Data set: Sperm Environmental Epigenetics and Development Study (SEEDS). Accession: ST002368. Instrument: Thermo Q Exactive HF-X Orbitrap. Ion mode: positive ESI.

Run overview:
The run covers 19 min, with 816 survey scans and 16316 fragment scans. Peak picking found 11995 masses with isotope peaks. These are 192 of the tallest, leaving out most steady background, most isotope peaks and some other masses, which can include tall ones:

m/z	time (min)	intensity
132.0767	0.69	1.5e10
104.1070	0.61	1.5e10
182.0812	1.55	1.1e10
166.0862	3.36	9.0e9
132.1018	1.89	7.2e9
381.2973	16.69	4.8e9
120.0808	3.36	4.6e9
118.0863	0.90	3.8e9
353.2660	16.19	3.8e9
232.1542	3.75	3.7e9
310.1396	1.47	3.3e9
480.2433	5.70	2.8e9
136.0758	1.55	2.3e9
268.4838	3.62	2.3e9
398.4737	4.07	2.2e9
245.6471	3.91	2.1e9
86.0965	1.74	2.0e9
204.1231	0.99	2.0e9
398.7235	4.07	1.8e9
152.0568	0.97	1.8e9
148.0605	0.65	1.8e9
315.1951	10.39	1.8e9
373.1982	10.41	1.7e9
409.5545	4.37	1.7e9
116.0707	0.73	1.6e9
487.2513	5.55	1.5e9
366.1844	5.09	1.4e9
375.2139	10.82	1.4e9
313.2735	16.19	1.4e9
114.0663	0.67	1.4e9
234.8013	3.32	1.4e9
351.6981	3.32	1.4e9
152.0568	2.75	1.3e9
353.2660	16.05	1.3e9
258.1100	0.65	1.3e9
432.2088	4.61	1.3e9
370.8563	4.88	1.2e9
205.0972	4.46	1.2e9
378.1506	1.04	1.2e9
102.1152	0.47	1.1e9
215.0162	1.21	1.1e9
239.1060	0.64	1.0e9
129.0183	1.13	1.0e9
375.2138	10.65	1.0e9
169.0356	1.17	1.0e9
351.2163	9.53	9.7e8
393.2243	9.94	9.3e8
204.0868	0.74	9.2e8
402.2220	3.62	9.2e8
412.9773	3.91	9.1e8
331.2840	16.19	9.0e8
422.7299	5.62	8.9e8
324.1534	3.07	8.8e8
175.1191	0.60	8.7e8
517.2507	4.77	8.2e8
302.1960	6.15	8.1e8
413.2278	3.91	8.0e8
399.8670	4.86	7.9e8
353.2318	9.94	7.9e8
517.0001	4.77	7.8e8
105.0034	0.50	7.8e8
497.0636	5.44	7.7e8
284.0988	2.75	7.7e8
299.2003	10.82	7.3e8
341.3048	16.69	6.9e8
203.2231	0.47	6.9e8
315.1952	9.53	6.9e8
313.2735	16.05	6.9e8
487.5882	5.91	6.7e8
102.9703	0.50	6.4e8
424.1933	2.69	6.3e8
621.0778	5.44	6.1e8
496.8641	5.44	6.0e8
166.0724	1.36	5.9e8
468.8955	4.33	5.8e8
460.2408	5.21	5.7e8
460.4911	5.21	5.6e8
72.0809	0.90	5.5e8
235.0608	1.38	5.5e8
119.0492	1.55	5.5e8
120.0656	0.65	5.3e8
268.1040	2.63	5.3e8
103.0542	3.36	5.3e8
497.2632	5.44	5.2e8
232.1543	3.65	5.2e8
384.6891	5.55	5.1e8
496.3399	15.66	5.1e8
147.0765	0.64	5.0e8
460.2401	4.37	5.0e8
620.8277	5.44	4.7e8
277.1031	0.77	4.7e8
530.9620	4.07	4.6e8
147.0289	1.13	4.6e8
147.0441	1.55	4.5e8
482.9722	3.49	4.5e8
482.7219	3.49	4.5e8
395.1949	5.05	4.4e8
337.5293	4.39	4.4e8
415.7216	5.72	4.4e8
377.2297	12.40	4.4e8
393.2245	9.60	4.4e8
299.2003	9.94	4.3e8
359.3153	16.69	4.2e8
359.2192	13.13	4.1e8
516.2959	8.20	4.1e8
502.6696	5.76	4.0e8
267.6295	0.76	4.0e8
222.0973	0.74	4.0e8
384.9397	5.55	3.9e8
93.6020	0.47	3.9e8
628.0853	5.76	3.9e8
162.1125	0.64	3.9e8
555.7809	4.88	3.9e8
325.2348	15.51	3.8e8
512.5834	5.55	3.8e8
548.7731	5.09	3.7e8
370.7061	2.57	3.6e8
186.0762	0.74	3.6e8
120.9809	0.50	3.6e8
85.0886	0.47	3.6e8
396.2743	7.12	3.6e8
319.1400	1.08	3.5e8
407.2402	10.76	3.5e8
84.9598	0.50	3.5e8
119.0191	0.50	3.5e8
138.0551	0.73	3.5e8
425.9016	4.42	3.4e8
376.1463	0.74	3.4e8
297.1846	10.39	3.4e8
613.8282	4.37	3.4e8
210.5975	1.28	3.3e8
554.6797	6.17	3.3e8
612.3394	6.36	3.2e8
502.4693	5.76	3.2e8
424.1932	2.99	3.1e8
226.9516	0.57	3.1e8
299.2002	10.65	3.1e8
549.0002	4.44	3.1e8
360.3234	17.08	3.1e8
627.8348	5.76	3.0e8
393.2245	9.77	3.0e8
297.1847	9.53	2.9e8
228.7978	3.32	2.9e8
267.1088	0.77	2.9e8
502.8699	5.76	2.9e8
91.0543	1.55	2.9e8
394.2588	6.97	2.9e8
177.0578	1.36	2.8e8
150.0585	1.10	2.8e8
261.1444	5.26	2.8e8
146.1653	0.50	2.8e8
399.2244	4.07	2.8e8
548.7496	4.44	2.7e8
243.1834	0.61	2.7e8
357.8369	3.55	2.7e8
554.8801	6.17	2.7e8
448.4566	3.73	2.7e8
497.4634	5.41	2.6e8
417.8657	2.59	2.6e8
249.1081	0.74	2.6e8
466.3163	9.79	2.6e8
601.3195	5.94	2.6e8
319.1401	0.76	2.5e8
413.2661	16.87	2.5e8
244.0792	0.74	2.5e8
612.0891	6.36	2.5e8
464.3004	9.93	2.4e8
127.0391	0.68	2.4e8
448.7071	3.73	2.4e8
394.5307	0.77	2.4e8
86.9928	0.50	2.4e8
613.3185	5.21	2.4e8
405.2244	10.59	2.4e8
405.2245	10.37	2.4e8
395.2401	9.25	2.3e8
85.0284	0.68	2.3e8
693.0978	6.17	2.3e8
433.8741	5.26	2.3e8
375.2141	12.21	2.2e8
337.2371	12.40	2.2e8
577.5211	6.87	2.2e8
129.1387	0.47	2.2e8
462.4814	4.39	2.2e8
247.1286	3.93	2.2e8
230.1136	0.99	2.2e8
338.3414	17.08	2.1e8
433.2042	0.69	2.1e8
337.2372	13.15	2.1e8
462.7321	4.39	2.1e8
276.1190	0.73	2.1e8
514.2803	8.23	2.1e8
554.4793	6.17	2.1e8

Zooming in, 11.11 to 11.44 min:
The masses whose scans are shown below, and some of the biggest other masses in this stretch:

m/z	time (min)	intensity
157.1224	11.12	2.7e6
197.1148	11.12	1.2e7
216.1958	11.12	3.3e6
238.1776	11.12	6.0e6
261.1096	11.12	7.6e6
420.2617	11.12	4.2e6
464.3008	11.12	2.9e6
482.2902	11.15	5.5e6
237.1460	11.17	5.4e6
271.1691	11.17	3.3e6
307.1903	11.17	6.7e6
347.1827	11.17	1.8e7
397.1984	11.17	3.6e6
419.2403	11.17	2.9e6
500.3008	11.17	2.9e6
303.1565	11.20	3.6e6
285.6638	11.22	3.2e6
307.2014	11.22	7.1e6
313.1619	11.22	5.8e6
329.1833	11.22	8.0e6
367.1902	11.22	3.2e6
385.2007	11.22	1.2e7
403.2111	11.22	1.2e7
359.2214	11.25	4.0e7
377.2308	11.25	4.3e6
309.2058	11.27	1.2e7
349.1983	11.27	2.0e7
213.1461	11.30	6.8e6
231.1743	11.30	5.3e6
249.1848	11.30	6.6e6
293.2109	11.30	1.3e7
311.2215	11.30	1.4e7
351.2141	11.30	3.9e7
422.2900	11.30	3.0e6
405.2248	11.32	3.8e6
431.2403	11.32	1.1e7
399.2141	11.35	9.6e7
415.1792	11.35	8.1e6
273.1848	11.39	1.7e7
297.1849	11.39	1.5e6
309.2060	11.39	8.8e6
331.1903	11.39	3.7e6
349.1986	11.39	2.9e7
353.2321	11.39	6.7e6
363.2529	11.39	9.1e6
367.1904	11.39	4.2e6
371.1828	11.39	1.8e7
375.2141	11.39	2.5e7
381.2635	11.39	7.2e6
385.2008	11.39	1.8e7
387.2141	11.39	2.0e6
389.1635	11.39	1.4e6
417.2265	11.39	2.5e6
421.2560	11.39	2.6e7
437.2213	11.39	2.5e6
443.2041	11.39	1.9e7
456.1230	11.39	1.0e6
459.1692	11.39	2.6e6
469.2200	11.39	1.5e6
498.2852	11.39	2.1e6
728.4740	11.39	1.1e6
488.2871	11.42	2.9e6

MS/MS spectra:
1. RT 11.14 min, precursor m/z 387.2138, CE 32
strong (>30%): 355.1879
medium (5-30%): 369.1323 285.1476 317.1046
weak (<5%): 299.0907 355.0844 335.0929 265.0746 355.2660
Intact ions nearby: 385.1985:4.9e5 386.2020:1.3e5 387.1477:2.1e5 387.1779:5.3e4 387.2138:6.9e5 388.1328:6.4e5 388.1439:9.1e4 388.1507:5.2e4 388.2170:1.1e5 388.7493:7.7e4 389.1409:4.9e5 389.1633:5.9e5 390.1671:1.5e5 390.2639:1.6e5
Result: Best ion formula, uncertain: C21H32NaO5+. This ion alone may not settle the call. (p = 0.82).
Peak assignments:
355.1879 C20H28NaO4+ (CH4O lost)

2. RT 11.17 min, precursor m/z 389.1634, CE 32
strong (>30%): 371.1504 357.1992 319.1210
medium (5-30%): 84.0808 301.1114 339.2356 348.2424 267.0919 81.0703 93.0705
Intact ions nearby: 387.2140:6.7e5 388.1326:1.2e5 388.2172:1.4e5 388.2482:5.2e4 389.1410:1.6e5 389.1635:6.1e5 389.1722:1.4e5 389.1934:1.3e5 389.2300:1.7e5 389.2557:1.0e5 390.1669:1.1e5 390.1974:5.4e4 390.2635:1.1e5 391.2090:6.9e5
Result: Small ions: 93.0705 C7H9+, 84.0808 C5H10N+, 81.0703 C6H9+. The spectrum may be mixed.

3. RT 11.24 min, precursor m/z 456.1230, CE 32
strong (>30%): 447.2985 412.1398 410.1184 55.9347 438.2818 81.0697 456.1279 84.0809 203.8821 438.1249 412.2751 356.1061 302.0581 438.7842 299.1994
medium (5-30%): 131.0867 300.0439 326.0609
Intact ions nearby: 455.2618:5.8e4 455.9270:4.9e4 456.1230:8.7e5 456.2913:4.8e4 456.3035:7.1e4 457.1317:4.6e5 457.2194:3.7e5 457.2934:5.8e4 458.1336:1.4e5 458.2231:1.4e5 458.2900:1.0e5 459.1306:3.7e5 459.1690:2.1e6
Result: Mass differences fit CH2O2 to 410.1184. Small ions: 84.0809 C5H10N+, 81.0697 C6H9+. Commonly read as 84.0809 (lysine or pipecolate immonium), though other structures fit.

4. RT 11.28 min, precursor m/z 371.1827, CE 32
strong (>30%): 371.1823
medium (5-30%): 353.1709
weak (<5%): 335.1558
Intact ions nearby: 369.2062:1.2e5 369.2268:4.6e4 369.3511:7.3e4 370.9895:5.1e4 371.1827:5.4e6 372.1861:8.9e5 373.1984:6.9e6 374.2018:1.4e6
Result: Best ion formula, uncertain: C20H28NaO5+. A better scan would help confirm this.

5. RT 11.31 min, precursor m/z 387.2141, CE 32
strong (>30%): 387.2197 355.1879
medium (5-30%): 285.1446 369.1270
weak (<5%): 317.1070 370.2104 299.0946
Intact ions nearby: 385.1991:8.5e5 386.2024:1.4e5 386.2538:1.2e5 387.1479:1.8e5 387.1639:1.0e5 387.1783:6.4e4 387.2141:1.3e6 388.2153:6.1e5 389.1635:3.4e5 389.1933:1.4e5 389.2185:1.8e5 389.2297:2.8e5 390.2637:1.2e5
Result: Mass differences fit CH4O to 355.1879. Formula candidates: C21H32NaO5+, score 0.13.

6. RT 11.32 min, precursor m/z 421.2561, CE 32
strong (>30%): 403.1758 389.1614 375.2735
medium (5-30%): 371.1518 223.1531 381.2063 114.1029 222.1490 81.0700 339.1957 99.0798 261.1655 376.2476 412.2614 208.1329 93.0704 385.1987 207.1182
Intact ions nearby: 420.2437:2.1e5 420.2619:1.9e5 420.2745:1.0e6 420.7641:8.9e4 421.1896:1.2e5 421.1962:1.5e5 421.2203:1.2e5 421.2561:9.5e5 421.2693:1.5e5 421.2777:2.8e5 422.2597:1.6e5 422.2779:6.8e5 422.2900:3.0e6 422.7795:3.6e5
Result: Best ion formula, uncertain: C22H38NaO6+. A better scan would help confirm this. The spectrum may be mixed.

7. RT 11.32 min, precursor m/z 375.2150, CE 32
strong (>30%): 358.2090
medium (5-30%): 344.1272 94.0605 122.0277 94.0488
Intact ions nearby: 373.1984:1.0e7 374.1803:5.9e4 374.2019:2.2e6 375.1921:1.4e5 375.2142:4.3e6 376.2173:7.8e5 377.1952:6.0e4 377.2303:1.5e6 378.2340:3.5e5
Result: The ion is C20H32NaO5+. A better scan would help confirm this.

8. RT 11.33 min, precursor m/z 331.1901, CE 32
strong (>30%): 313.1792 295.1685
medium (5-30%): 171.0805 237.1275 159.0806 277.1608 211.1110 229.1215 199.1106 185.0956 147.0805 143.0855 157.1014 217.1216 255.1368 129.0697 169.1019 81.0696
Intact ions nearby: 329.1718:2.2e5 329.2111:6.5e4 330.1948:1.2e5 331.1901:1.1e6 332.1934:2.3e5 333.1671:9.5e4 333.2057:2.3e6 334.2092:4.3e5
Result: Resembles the [M+H-2H2O]+ spectrum of Prostaglandin E2 (CCCCCC(O)C=CC1C(O)CC(=O)C1CC=CCCCC(=O)O, m/z 317.2111); the precursor differs by +O -H2. That gives C20H27O4+. The formula is firmer than the structure.
Peak assignments:
81.0696 C6H9+
129.0697 C10H9+
143.0855 C11H11+ (C9H16O4 lost)
147.0805 C10H11O+ (C10H16O3 lost)
157.1014 C12H13+ (C8H14O4 lost)
159.0806 C11H11O+ (C9H16O3 lost)
169.1019 C13H13+ (C7H14O4 lost)
171.0805 C12H11O+ (C8H16O3 lost)
185.0956 C13H13O+ (C7H14O3 lost)
211.1110 C15H15O+ (C5H12O3 lost)
295.1685 C20H23O2+ (2 H2O lost)
313.1792 C20H25O3+ (H2O lost)

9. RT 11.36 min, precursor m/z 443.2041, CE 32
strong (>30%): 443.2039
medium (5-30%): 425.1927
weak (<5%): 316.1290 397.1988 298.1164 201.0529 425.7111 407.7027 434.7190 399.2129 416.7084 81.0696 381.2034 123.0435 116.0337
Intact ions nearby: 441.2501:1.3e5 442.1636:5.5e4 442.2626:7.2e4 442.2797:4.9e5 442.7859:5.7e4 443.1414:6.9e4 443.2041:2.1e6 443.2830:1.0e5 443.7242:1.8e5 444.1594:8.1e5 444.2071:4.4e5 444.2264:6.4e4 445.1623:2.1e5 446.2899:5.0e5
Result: Best ion formula, uncertain: C23H32NaO7+. (p = 0.76).
Chance of each structure for C23H32O7 [M+Na]+:
O=C(O)C1(CCCCCc2cc(O)c(CCCCC3(C(=O)O)CC3)c(O)c2O)CC1, p=0.10
O=C(O)C1(CCCCCc2c(O)cc(CCCCC3(C(=O)O)CC3)c(O)c2O)CC1, p=0.10
O=C(O)C1(CCCCCc2c(O)c(O)cc(CCCCC3(C(=O)O)CC3)c2O)CC1, p=0.09
O=C(O)C1(CCCCCc2c(O)c(O)cc(O)c2CCCCC2(C(=O)O)CC2)CC1, p=0.09
O=C(O)C1(CCCCCc2c(CCCCC3(C(=O)O)CC3)cc(O)c(O)c2O)CC1, p=0.08
something else, p=0.54
Peak assignments:
201.0529 C10H10NaO3+
316.1290 C16H21NaO5+•
397.1988 C22H30NaO5+ (CH2O2 lost)
425.1927 C23H30NaO6+ (H2O lost)
443.2039 precursor

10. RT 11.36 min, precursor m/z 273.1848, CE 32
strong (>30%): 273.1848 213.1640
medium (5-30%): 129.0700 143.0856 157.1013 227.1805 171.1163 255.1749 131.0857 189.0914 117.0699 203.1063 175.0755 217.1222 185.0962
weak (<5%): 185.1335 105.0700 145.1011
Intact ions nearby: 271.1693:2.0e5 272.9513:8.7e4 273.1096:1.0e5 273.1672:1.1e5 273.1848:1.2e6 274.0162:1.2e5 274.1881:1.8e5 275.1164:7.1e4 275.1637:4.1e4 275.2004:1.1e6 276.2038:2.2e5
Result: The ion is C18H25O2+. Possibly formed in the source. (p = 0.99).
Peak assignments:
105.0700 C8H9+ (C10H16O2 lost)
117.0699 C9H9+ (C9H16O2 lost)
129.0700 C10H9+ (C8H16O2 lost)
131.0857 C10H11+ (C8H14O2 lost)
143.0856 C11H11+ (C7H14O2 lost)
145.1011 C11H13+ (C7H12O2 lost)
157.1013 C12H13+ (C6H12O2 lost)
171.1163 C13H15+ (C5H10O2 lost)
175.0755 C11H11O2+ (C7H14 lost)
185.0962 C13H13O+ (C5H12O lost)
185.1335 C14H17+ (C4H8O2 lost)
189.0914 C12H13O2+ (C6H12 lost)
203.1063 C13H15O2+ (C5H10 lost)
213.1640 C16H21+ (C2H4O2 lost)
217.1222 C14H17O2+ (C4H8 lost)
227.1805 C17H23+ (CH2O2 lost)
255.1749 C18H23O+ (H2O lost)
273.1848 precursor

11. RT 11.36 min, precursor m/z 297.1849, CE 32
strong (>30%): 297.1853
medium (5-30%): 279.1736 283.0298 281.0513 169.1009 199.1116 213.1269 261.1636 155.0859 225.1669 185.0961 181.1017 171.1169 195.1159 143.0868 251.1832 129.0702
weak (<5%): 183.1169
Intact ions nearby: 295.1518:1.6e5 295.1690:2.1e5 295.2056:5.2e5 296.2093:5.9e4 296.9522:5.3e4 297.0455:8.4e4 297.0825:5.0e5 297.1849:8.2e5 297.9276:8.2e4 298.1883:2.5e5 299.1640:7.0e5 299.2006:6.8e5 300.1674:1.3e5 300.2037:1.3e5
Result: The ion is C20H25O2+. (p = 1.00).
Peak assignments:
129.0702 C10H9+ (C10H16O2 lost)
155.0859 C12H11+ (C8H14O2 lost)
169.1009 C13H13+ (C7H12O2 lost)
171.1169 C13H15+ (C7H10O2 lost)
181.1017 C14H13+ (C6H12O2 lost)
183.1169 C14H15+ (C6H10O2 lost)
185.0961 C13H13O+ (C7H12O lost)
199.1116 C14H15O+ (C6H10O lost)
213.1269 C15H17O+ (C5H8O lost)
261.1636 C20H21+ (2 H2O lost)
279.1736 C20H23O+ (H2O lost)
297.1853 precursor

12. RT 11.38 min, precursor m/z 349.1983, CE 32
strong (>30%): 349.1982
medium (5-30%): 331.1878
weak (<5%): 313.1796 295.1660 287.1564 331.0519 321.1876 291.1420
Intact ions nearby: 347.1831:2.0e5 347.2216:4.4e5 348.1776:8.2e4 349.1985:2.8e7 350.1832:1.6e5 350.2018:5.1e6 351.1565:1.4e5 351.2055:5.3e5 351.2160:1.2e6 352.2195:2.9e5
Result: Best ion formula, uncertain: C18H30NaO5+. A better scan would help confirm this. (p = 0.88).
Peak assignments:
331.1878 C18H28NaO4+ (H2O lost)
349.1982 precursor

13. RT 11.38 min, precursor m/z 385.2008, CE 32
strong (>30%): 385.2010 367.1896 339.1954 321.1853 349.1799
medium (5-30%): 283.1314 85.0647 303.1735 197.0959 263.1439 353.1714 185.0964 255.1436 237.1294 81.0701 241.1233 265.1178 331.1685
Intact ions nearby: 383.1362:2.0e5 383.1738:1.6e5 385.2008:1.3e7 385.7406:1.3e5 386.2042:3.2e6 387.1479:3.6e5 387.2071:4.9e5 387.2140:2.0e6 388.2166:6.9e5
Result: The ion is C23H29O5+. (p = 0.99).
Peak assignments:
81.0701 C6H9+
85.0647 C5H9O+
185.0964 C13H13O+
197.0959 C14H13O+ (C9H16O4 lost)
241.1233 C16H17O2+ (C7H12O3 lost)
263.1439 C19H19O+ (C4H10O4 lost)
303.1735 C22H23O+
321.1853 C22H25O2+ (CH2O2 + H2O lost)
331.1685 C23H23O2+ (3 H2O lost)
339.1954 C22H27O3+ (CH2O2 lost)
349.1799 C23H25O3+ (2 H2O lost)
367.1896 C23H27O4+ (H2O lost)
385.2010 precursor

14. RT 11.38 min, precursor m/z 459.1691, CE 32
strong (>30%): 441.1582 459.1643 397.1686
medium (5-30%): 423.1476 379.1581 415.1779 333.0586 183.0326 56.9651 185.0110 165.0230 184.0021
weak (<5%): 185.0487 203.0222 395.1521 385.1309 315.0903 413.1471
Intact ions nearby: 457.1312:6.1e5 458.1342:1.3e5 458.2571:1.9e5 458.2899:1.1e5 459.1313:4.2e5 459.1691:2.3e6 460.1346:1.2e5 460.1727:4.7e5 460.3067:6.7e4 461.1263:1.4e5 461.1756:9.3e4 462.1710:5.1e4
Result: Mass differences fit H2O to 441.1582, 2 H2O to 423.1476.

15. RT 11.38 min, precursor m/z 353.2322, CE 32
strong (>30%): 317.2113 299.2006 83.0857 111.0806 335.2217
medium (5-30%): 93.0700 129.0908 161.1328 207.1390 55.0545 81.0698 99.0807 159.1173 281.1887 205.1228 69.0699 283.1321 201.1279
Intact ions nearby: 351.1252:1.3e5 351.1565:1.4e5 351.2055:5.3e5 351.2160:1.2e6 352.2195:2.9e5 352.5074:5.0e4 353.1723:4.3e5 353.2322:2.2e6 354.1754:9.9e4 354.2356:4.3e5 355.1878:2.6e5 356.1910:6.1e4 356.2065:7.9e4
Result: The ion is C20H33O5+. (p = 0.99).
Peak assignments:
55.0545 C4H7+
69.0699 C5H9+
81.0698 C6H9+
83.0857 C6H11+
93.0700 C7H9+
99.0807 C6H11O+
111.0806 C7H11O+
129.0908 C7H13O2+
159.1173 C12H15+ (C8H18O5 lost)
161.1328 C12H17+ (C8H16O5 lost)
205.1228 C13H17O2+ (C7H16O3 lost)
207.1390 C13H19O2+ (C7H14O3 lost)
299.2006 C20H27O2+ (3 H2O lost)
317.2113 C20H29O3+ (2 H2O lost)
335.2217 C20H31O4+ (H2O lost)

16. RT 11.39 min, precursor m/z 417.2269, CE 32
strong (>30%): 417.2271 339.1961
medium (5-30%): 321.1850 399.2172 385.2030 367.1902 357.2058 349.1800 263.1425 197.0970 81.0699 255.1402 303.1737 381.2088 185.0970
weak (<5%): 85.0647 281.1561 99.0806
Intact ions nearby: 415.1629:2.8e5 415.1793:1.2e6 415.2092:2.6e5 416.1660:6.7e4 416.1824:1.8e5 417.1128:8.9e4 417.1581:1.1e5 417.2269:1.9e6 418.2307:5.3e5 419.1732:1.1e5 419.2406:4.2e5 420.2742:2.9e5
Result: C24H33O6+; most likely C24H32O6 as [M+H]+. No structure assigned. (p = 0.87).
Chance of each structure for C24H32O6 [M+H]+:
COC(=O)C1CC2=CC(=O)CCC2(C)C2C(O)CC3(C)C(CCC34CCC(=O)O4)C12, p=0.33
COC(=O)C1C(O)C2=CC(=O)CCC2(C)C2CCC3(C)C(CCC34CCC(=O)O4)C12, p=0.10
COC(=O)C1CC2=CC(=O)CCC2(C)C2(O)CCC3(C)C(CCC34CCC(=O)O4)C12, p=0.08
COC(=O)C1C=C2CC(=O)CCC2(C)C2CC(O)C3(C)C(CCC34CCC(=O)O4)C12, p=0.05
COC(=O)C1CC2=CC(=O)CCC2(C)C23OC2CC2(C)C(CCC24CCC(O)O4)C13, p=0.04
something else, p=0.40
Peak assignments:
81.0699 C6H9+
85.0647 C5H9O+
99.0806 C6H11O+
185.0970 C13H13O+
197.0970 C14H13O+
303.1737 C22H23O+
321.1850 C22H25O2+
339.1961 C22H27O3+ (C2H6O3 lost)
349.1800 C23H25O3+
357.2058 C22H29O4+ (C2H4O2 lost)
367.1902 C23H27O4+
399.2172 C24H31O5+ (H2O lost)
417.2271 precursor

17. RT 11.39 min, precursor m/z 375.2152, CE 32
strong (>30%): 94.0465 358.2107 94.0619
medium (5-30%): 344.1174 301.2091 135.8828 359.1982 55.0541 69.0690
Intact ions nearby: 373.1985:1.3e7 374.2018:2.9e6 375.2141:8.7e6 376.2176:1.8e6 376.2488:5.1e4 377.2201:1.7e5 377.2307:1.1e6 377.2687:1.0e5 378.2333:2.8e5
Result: The ion is C20H32NaO5+. A better scan would help confirm this.

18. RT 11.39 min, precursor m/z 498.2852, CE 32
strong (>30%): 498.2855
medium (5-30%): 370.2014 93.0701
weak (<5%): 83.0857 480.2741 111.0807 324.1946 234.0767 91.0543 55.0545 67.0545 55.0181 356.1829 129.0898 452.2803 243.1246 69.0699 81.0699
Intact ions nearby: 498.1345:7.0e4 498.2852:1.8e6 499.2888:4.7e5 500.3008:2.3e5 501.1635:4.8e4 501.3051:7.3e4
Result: The ion is C29H40NO6+. (p = 0.97).
Peak assignments:
55.0181 C3H3O+
55.0545 C4H7+
67.0545 C5H7+
69.0699 C5H9+
81.0699 C6H9+
83.0857 C6H11+
91.0543 C7H7+
93.0701 C7H9+
111.0807 C7H11O+
234.0767 C12H12NO4+
324.1946 C18H28O5+•
370.2014 C22H28NO4+ (C7H12O2 lost)
452.2803 C28H38NO4+ (CH2O2 lost)
480.2741 C29H38NO5+ (H2O lost)
498.2855 precursor

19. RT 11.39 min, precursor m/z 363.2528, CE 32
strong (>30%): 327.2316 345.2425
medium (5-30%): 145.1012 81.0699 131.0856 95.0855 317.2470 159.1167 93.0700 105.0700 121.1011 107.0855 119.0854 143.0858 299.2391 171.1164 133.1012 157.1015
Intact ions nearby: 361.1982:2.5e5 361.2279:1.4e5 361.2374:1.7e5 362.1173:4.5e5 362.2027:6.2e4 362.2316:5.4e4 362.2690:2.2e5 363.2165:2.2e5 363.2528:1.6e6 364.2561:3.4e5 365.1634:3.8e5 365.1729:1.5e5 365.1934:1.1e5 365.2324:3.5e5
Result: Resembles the [M+H-H2O]+ spectrum of cholic acid (CC(CCC(=O)O)C1CCC2C3C(O)CC4CC(O)CCC4(C)C3CC(O)C12C, m/z 391.2843); the precursor differs by -C2H4. Ion formula C22H35O4+. Treat the relationship as a lead only.
Peak assignments:
81.0699 C6H9+
93.0700 C7H9+
95.0855 C7H11+
105.0700 C8H9+
107.0855 C8H11+
119.0854 C9H11+
121.1011 C9H13+
131.0856 C10H11+
133.1012 C10H13+
143.0858 C11H11+
145.1012 C11H13+
157.1015 C12H13+
159.1167 C12H15+
171.1164 C13H15+ (C9H20O4 lost)
327.2316 C22H31O2+ (2 H2O lost)
345.2425 C22H33O3+ (H2O lost)

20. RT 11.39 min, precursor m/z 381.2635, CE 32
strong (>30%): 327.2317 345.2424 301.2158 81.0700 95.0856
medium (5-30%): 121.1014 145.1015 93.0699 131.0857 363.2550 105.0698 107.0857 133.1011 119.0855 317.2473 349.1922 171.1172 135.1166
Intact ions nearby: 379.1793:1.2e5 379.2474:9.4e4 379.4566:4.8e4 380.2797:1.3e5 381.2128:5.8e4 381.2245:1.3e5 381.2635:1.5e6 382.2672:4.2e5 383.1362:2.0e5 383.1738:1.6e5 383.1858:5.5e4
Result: The ion is C22H37O5+. (p = 1.00).
Peak assignments:
81.0700 C6H9+
93.0699 C7H9+
95.0856 C7H11+
105.0698 C8H9+
107.0857 C8H11+
119.0855 C9H11+
121.1014 C9H13+
131.0857 C10H11+
133.1011 C10H13+
135.1166 C10H15+
145.1015 C11H13+
171.1172 C13H15+
301.2158 C20H29O2+
317.2473 C21H33O2+ (CH2O2 + H2O lost)
327.2317 C22H31O2+ (3 H2O lost)
345.2424 C22H33O3+ (2 H2O lost)

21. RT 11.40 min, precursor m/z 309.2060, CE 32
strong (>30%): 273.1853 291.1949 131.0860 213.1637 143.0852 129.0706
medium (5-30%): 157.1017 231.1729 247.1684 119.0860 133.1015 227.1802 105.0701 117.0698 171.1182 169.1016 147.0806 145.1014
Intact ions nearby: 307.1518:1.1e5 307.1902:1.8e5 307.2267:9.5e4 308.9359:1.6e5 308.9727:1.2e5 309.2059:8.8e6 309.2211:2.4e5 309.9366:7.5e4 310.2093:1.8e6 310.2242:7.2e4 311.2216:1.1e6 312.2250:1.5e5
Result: The ion is C18H29O4+. (p = 0.99).
Peak assignments:
105.0701 C8H9+
117.0698 C9H9+ (C9H20O4 lost)
119.0860 C9H11+ (C9H18O4 lost)
129.0706 C10H9+
131.0860 C10H11+ (C8H18O4 lost)
133.1015 C10H13+ (C8H16O4 lost)
143.0852 C11H11+
145.1014 C11H13+ (C7H16O4 lost)
147.0806 C10H11O+ (C8H18O3 lost)
157.1017 C12H13+
169.1016 C13H13+
213.1637 C16H21+
227.1802 C17H23+
273.1853 C18H25O2+ (2 H2O lost)
291.1949 C18H27O3+ (H2O lost)

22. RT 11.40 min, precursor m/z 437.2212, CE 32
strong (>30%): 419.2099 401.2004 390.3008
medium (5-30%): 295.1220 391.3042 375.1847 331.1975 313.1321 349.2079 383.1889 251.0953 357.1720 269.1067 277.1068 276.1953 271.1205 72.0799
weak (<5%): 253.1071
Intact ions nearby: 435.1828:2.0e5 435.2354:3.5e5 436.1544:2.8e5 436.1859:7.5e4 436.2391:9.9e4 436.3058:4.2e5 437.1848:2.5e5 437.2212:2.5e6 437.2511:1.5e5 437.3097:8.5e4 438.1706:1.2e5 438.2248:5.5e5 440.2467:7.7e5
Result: Mass differences fit H2O to 419.2099, 2 H2O to 401.2004, 3 H2O to 383.1889.

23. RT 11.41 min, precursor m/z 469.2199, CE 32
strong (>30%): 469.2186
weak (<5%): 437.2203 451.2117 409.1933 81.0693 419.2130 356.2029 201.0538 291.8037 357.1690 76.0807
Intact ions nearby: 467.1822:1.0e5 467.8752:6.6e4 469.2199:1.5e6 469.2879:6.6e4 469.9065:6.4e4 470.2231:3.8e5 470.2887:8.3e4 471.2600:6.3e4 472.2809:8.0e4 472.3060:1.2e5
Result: The ion is C25H34NaO7+.

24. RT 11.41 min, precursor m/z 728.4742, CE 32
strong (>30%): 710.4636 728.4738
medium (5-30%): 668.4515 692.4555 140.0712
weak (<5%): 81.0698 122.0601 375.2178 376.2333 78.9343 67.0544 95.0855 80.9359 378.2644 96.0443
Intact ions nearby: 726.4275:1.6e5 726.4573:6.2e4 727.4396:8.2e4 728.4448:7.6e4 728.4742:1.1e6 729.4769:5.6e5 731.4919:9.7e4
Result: Mass differences fit H2O to 710.4636. Formula candidates: C37H71NNaO9S+, score 0.79. The first would be C37H71NO9S as [M+Na]+. Assuming C37H71NNaO9S+: assigned ions: 710.4636 C37H69NNaO8S+, 668.4515 C35H67NNaO7S+, 140.0712 C7H10NO2+, 122.0601 C7H8NO+, 81.0698 C6H9+.

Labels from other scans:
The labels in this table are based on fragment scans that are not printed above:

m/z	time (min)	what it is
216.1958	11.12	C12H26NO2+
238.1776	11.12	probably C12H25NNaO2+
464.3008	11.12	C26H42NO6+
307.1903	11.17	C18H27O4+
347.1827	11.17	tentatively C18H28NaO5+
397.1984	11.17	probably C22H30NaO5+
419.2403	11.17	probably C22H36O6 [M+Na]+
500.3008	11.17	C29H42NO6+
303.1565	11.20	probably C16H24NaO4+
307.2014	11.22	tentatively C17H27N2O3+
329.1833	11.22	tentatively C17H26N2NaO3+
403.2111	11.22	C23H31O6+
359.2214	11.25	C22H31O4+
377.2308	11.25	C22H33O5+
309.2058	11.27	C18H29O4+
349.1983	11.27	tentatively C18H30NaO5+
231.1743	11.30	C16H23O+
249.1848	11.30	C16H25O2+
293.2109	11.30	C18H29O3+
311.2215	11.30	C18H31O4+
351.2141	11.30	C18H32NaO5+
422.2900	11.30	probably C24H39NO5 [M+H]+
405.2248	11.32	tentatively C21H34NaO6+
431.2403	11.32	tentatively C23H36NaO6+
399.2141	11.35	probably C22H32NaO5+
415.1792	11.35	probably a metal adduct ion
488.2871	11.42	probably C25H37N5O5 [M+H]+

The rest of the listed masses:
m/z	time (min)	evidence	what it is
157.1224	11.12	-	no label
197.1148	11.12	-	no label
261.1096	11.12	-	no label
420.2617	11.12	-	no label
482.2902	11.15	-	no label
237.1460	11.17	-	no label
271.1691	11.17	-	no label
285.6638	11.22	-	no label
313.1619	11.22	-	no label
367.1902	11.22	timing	probably [M+H-2H2O]+ of the molecule that gives 403.2111 (C23H30O6)
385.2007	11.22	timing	probably [M+H-H2O]+ of the molecule that gives 403.2111 (C23H30O6)
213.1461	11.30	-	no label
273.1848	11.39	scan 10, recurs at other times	C18H25O2+ (perhaps background, or a peak's tail)
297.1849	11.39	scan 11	C20H25O2+
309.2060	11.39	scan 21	C18H29O4+
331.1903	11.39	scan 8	C20H27O4+
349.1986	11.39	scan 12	tentatively C18H30NaO5+
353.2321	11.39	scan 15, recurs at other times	C20H33O5+ (perhaps background, or a peak's tail)
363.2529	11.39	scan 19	C22H35O4+
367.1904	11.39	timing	probably an in-source fragment of the molecule that gives 417.2265 (C24H32O6)
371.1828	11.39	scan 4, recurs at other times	tentatively C20H28NaO5+ (perhaps background, or a peak's tail)
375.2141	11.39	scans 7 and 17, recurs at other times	probably C20H32NaO5+ (perhaps background, or a peak's tail)
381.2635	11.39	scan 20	C22H37O5+
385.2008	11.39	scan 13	C23H29O5+
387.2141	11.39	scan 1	tentatively C21H32NaO5+
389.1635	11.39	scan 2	no label
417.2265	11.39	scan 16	probably C24H32O6 [M+H]+
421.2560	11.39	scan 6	tentatively C22H38NaO6+ (the spectrum may be mixed)
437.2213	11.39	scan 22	no label
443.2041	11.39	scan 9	tentatively C23H32NaO7+
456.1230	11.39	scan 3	no label
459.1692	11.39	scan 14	no label
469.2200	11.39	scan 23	probably C25H34NaO7+
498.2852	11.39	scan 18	C29H40NO6+
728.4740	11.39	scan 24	no label

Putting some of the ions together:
- At 11.22 min, 3 masses probably come from one molecule, C23H30O6: 403.2111 [M+H]+, 385.2007 [M+H-H2O]+ and 367.1902 [M+H-2H2O]+.
- At 11.39 min, 2 masses probably come from one molecule, C24H32O6: 417.2265 [M+H]+ and 367.1904 fragment.